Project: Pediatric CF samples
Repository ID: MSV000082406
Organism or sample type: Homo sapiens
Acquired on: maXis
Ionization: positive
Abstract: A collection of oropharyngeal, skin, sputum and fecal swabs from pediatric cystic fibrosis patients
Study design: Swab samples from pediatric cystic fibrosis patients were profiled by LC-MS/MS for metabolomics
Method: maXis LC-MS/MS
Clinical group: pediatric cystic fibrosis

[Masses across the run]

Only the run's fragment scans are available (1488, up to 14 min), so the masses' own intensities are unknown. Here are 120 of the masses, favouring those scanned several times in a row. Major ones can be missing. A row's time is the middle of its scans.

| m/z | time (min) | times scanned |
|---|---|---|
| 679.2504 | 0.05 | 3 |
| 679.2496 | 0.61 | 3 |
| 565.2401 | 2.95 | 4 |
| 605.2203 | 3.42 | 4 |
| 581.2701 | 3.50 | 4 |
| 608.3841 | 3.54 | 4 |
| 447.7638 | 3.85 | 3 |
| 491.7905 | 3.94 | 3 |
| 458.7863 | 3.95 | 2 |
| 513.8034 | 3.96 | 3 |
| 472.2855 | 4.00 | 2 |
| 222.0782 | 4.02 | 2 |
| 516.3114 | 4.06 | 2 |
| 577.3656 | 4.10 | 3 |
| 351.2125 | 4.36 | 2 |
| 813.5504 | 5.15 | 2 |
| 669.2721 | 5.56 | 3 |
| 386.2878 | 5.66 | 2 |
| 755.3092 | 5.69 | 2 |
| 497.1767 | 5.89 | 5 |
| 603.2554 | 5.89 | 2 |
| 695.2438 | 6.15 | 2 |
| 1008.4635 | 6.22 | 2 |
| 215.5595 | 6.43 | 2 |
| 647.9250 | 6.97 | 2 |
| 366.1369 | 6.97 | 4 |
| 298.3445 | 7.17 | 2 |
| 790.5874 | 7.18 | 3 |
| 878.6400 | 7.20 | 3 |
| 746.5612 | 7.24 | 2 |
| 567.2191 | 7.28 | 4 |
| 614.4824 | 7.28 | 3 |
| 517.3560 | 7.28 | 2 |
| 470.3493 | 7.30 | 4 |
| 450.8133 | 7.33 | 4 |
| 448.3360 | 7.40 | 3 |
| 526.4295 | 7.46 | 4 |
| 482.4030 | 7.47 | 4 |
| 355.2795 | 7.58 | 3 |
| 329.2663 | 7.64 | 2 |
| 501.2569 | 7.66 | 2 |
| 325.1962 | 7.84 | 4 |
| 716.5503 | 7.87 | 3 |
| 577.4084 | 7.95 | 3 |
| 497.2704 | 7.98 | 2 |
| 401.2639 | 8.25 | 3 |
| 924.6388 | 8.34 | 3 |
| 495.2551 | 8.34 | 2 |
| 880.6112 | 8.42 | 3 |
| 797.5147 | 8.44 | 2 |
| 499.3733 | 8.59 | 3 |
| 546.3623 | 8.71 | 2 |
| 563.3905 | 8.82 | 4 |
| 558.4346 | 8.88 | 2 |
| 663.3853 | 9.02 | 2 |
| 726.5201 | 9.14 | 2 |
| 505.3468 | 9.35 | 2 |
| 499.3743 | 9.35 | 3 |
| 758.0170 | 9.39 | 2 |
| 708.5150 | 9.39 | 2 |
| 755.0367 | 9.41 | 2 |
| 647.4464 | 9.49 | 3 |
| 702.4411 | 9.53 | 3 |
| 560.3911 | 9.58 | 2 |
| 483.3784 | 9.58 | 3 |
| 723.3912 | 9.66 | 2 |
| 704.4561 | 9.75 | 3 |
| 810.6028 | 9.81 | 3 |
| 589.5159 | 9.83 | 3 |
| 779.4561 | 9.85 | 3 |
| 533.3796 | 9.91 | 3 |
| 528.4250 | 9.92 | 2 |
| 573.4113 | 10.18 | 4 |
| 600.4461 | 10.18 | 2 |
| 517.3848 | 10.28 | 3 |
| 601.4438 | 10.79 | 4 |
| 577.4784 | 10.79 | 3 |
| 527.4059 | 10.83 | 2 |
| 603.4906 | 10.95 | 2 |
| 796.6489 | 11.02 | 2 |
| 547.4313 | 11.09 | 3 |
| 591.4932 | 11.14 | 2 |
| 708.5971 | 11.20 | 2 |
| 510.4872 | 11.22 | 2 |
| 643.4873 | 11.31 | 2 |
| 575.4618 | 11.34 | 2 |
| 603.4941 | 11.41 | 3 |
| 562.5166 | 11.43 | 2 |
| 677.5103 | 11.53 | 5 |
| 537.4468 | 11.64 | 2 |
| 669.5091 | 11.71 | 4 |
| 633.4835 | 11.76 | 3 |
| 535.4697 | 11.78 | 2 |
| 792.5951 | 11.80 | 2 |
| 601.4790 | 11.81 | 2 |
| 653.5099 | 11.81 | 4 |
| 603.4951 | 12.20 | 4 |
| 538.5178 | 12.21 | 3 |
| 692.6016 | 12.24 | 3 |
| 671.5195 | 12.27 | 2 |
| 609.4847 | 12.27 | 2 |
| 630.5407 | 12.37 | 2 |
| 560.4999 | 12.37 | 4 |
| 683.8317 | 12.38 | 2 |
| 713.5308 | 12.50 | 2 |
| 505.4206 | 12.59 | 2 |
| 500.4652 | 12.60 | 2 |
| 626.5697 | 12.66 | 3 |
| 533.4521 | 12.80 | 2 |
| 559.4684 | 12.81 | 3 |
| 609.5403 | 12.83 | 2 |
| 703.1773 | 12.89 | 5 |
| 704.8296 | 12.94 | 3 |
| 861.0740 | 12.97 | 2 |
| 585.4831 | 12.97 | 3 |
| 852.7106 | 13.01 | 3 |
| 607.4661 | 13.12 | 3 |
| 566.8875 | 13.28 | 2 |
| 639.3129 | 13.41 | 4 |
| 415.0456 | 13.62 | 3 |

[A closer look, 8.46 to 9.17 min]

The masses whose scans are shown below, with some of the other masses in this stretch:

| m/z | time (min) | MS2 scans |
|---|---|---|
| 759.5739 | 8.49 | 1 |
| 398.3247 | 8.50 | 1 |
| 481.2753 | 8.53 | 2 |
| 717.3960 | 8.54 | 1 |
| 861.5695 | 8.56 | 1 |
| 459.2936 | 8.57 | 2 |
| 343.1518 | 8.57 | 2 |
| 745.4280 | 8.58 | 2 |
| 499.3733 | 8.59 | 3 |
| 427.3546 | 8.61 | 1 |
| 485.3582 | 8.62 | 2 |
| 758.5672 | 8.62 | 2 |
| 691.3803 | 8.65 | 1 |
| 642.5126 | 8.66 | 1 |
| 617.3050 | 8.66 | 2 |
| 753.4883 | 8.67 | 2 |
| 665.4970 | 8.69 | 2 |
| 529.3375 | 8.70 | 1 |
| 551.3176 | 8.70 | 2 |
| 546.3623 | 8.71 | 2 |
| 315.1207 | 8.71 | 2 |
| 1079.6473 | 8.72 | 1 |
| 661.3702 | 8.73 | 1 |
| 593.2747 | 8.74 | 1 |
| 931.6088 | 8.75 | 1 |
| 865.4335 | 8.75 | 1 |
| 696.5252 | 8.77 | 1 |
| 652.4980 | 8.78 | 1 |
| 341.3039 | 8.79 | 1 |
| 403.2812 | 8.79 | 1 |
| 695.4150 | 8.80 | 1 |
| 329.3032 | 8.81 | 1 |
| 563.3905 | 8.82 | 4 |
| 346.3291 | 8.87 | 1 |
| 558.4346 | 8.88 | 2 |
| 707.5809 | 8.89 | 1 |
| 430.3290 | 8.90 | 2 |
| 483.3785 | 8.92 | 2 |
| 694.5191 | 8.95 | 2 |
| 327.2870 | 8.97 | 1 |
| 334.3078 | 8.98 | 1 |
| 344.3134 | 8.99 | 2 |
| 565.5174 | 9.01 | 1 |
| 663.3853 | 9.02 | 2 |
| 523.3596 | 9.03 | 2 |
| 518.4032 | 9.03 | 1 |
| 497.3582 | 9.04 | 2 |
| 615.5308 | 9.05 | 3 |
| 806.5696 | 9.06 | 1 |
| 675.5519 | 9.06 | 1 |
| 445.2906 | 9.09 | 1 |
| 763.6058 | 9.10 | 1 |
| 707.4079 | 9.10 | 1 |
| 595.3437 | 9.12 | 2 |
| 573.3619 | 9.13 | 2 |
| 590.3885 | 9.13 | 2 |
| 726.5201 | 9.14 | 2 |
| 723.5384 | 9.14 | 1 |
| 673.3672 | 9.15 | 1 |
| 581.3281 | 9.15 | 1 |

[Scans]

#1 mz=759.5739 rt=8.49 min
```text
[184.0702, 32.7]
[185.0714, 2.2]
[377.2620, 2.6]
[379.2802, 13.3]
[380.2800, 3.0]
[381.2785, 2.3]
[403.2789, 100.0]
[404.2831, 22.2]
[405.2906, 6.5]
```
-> Tentative composition C42H81NO8P+. The selected precursor is its M+1 isotope peak.

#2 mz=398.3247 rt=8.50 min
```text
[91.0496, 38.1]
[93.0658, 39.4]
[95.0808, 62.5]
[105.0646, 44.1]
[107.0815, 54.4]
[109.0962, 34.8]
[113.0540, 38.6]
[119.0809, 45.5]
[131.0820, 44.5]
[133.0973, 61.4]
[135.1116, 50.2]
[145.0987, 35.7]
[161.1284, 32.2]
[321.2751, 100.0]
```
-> Tentative composition C23H44NO4+. Some main peaks are unassigned, so the spectrum may be mixed.

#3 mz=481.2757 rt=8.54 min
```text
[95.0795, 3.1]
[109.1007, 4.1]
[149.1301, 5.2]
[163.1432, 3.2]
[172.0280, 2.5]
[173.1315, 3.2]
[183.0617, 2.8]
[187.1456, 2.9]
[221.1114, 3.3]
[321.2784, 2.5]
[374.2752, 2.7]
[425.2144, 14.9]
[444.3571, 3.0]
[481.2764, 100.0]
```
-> Tentative composition C24H42NaO8+. This ion alone may not settle the call.

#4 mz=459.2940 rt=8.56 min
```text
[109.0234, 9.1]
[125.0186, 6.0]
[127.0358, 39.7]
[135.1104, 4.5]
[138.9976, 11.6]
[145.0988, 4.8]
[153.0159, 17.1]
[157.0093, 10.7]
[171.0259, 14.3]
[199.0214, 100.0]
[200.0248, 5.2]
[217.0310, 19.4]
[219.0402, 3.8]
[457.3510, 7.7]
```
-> The ion is C24H43O8+. This scan alone may not settle the call. Some main peaks are unassigned, so the spectrum may be mixed.

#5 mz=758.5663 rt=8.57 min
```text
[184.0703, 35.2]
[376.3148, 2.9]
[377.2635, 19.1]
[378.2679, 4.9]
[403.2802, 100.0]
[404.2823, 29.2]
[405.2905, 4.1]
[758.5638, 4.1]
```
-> The ion is C42H81NO8P+. Some main peaks are unassigned, so the spectrum may be mixed.

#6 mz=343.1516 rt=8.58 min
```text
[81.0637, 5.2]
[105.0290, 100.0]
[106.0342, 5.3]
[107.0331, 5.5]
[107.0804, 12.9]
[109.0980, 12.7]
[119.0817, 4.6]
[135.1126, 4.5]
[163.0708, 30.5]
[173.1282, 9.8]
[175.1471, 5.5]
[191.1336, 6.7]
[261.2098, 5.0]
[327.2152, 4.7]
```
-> The ion is C20H23O5+. Some main peaks are unassigned, so the spectrum may be mixed.

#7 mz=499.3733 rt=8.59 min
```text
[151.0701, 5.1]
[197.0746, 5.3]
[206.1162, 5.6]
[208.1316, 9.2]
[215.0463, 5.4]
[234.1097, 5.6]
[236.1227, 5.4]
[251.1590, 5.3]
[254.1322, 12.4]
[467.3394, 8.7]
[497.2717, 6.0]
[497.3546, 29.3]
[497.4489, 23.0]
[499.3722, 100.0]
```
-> Tentative composition C30H52NaO4+. This scan alone may not settle the call.

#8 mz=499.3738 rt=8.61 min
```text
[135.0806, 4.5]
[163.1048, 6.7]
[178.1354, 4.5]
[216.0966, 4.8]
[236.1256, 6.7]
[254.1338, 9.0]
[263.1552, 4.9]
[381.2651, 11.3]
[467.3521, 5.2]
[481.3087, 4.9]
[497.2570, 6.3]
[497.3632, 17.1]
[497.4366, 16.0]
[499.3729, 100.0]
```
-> Tentative composition C30H52NaO4+. This scan alone may not settle the call.

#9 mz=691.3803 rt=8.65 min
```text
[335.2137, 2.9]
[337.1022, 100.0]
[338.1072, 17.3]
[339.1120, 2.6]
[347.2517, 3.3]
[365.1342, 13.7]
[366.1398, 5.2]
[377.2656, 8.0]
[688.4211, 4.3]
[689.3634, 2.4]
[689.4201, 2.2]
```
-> Formula candidates: C33H59N2O11S+ 0.09. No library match.

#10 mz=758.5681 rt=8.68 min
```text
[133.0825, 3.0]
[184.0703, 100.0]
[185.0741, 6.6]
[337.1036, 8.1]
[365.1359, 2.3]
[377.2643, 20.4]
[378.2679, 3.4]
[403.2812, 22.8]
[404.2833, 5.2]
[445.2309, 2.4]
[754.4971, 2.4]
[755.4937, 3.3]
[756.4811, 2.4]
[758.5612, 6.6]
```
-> The ion is C42H81NO8P+.

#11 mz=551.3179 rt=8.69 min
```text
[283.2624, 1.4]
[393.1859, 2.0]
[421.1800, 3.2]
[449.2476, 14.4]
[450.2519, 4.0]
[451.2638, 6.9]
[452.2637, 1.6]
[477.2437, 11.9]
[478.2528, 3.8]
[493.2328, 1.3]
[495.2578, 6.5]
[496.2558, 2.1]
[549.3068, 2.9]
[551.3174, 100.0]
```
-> Ion C28H48NaO9+, likely [M+Na]+ of C28H48O9; structure open. This ion alone may not settle the call.
Peak formulas, by exact mass:
  m/z 283.2624 C18H35O2+
  m/z 393.1859 C19H30NaO7+
  m/z 421.1800 C20H30NaO8+
  m/z 449.2476 C23H38NaO7+
  m/z 451.2638 C23H40NaO7+
  m/z 477.2437 C24H38NaO8+ (loss of C4H10O)
  m/z 478.2528 C24H39NaO8+•
  m/z 551.3174 C28H48NaO9+ precursor

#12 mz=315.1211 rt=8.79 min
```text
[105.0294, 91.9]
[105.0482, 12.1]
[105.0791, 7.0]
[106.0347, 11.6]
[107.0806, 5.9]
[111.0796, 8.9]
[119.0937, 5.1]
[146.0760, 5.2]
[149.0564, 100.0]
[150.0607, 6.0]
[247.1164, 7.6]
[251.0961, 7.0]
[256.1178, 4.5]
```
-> The ion is C18H19O5+. This scan alone may not settle the call. Some main peaks are unassigned, so the spectrum may be mixed.

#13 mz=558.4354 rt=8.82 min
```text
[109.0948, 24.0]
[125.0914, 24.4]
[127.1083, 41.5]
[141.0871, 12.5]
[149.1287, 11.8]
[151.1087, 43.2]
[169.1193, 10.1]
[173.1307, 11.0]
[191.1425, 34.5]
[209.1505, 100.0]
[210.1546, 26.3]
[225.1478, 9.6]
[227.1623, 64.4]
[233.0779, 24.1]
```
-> Tentative composition C31H60NO7+. This scan alone may not settle the call. Some main peaks are unassigned, so the spectrum may be mixed.

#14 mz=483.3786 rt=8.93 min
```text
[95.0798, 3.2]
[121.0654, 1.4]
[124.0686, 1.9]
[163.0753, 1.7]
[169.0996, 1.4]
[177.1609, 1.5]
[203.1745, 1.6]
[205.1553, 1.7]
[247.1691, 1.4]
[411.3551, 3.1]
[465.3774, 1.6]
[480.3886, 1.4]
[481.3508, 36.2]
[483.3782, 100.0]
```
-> Tentative composition C30H52NaO3+. This scan alone may not settle the call.

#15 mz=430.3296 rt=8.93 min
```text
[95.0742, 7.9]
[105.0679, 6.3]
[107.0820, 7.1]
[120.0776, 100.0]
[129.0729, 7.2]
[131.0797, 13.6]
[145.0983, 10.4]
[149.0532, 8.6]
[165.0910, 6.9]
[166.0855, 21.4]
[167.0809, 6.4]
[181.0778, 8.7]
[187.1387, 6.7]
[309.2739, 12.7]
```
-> The ion is C27H44NO3+.
Peak formulas, by exact mass:
  m/z 165.0910 C10H13O2+
  m/z 166.0855 C9H12NO2+

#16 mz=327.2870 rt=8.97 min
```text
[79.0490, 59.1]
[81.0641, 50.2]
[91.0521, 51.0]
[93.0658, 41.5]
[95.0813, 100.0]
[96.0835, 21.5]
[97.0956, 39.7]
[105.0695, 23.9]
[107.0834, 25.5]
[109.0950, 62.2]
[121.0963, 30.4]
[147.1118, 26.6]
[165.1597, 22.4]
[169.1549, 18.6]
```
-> Fragments with one fitting formula: 121.0963 C4H13N2O2+, 105.0695 C8H9+. No formula scored well. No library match.

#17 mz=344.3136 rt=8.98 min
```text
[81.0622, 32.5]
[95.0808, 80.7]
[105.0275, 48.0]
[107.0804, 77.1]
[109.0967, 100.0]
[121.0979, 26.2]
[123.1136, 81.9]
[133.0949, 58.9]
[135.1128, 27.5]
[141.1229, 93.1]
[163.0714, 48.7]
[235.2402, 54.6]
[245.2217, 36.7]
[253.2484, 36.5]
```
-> Tentative composition C20H42NO3+. This scan alone may not settle the call. Some main peaks are unassigned, so the spectrum may be mixed.

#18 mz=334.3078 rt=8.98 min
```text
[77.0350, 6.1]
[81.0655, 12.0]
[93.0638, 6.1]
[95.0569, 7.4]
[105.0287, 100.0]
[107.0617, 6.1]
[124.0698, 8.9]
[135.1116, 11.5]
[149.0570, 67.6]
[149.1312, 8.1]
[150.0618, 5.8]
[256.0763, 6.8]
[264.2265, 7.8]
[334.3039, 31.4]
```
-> Fragments with one fitting formula: 149.1312 C11H17+. No formula scored well. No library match.

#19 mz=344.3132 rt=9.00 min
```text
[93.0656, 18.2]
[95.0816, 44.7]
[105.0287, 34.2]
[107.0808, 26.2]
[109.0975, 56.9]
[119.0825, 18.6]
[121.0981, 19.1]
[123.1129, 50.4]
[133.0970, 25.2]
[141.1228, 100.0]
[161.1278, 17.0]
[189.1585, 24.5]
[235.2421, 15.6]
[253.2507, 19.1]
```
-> Tentative composition C20H42NO3+. This scan alone may not settle the call. Some main peaks are unassigned, so the spectrum may be mixed.

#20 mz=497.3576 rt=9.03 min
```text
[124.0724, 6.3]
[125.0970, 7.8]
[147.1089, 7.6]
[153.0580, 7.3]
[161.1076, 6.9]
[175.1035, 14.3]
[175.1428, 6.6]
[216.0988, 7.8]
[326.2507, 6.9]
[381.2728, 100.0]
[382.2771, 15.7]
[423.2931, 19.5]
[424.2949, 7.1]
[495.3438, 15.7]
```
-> Tentative composition C30H50NaO4+. This scan alone may not settle the call.

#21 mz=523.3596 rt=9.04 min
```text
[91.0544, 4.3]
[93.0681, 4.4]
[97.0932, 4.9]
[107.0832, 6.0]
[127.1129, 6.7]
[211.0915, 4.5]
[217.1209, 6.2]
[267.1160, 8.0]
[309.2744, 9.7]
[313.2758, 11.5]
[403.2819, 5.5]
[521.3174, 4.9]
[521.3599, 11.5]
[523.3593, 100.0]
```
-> Tentative composition C28H52NaO7+. This scan alone may not settle the call.

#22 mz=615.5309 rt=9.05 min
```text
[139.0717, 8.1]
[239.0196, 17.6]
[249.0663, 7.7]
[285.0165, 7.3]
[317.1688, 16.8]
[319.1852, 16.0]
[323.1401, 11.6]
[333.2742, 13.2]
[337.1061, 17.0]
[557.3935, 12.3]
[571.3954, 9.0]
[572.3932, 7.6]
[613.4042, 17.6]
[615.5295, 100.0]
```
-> The ion is C38H72NaO4+. This ion alone may not settle the call.

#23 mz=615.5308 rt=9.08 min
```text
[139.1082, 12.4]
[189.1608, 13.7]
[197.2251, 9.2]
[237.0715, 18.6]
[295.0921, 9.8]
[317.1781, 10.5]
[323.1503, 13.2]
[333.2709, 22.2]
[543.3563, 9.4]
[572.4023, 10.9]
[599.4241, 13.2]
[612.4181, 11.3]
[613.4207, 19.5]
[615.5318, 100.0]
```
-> Tentative composition C38H72NaO4+. This ion alone may not settle the call.

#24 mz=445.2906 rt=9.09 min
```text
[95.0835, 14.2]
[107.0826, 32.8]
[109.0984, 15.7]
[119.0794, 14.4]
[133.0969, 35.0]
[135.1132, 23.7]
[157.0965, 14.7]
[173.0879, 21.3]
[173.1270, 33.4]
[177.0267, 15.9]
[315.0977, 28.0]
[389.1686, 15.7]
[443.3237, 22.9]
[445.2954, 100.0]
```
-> Fragments with one fitting formula: 133.0969 C5H13N2O2+. No formula scored well. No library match.

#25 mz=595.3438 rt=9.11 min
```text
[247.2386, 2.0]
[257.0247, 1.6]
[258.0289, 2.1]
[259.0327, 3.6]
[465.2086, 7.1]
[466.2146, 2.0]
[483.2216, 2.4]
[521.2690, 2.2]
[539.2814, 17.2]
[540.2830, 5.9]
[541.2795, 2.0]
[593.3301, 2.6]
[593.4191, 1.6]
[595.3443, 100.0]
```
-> Neutral losses: C4H8 to 539.2814. No formula scored well. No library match.

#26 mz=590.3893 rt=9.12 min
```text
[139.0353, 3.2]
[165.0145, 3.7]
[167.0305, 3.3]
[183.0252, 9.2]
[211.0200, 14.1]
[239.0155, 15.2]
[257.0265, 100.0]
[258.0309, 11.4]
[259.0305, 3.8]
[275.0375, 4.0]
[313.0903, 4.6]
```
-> Tentative composition C30H56NO10+.

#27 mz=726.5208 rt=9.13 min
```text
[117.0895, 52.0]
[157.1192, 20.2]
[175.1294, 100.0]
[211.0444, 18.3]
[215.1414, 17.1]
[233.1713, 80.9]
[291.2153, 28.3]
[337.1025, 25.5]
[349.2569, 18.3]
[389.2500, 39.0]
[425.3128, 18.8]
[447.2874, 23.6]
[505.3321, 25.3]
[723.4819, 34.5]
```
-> No formula scored well. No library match.

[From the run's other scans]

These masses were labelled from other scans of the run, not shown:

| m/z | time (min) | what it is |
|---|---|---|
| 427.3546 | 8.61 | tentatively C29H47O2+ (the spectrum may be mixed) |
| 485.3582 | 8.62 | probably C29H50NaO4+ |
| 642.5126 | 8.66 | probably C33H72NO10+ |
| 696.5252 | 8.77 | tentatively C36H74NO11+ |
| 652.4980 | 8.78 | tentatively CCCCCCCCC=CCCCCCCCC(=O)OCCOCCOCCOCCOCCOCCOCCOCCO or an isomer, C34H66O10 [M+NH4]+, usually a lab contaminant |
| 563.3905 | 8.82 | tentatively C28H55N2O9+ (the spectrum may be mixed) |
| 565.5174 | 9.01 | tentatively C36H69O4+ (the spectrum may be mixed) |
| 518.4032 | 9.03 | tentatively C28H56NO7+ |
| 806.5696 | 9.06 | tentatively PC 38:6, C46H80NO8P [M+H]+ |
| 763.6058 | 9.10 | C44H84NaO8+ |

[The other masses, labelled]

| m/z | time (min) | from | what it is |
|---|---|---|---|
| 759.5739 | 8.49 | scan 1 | perhaps an isotope peak of C42H81NO8P+ |
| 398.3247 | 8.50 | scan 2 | tentatively C23H44NO4+ (the spectrum may be mixed) |
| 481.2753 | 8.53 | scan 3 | tentatively C24H42NaO8+ |
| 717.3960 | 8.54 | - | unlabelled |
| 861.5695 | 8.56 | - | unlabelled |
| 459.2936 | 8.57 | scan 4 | probably C24H43O8+ (the spectrum may be mixed) |
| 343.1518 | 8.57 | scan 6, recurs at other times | probably C20H23O5+ (the spectrum may be mixed) (perhaps background, or a peak's tail) |
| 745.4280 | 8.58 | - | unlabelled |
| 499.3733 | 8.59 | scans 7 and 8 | tentatively C30H52NaO4+ |
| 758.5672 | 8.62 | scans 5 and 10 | probably C42H81NO8P+ (the spectrum may be mixed) |
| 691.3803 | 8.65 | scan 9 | unlabelled |
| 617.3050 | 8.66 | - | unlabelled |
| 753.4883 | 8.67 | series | probably an ethoxylated polymer, one of a series 44.026 Da apart in neutral mass |
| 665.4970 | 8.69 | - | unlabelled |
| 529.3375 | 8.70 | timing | probably [M+H]+ of the molecule that gives 551.3176 (C28H48O9) |
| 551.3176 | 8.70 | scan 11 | probably C28H48O9 [M+Na]+ |
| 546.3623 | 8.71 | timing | probably [M+NH4]+ of the molecule that gives 551.3176 (C28H48O9) |
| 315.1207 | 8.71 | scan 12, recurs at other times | probably C18H19O5+ (the spectrum may be mixed) (perhaps background, or a peak's tail) |
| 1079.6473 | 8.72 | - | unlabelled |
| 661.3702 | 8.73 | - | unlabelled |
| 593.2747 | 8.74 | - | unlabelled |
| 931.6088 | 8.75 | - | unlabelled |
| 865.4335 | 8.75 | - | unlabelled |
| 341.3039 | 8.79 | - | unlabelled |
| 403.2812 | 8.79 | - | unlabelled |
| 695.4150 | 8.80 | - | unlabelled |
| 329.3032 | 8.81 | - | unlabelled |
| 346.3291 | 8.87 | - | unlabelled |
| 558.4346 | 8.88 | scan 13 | tentatively C31H60NO7+ (the spectrum may be mixed) |
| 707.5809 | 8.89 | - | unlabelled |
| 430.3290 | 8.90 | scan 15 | C27H44NO3+ |
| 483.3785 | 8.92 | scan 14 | tentatively C30H52NaO3+ |
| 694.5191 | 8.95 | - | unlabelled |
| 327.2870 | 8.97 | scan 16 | unlabelled |
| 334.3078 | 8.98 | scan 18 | unlabelled |
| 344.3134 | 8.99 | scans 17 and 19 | tentatively C20H42NO3+ (the spectrum may be mixed) |
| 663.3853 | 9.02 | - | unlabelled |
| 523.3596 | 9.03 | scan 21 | tentatively C28H52NaO7+ |
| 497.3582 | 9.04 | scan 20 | tentatively C30H50NaO4+ |
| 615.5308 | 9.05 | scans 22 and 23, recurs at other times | probably C38H72NaO4+ (perhaps background, or a peak's tail) |
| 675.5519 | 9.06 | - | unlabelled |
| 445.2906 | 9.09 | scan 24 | unlabelled |
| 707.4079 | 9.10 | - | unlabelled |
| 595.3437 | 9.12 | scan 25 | unlabelled |
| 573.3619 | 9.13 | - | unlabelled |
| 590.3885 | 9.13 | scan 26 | tentatively C30H56NO10+ |
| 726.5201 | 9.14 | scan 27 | unlabelled |
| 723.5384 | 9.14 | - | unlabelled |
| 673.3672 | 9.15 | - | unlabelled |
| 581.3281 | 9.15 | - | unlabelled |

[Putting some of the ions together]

- At 8.70 min, 3 masses probably come from one molecule, C28H48O9: 551.3176 [M+Na]+, 529.3375 [M+H]+ and 546.3623 [M+NH4]+.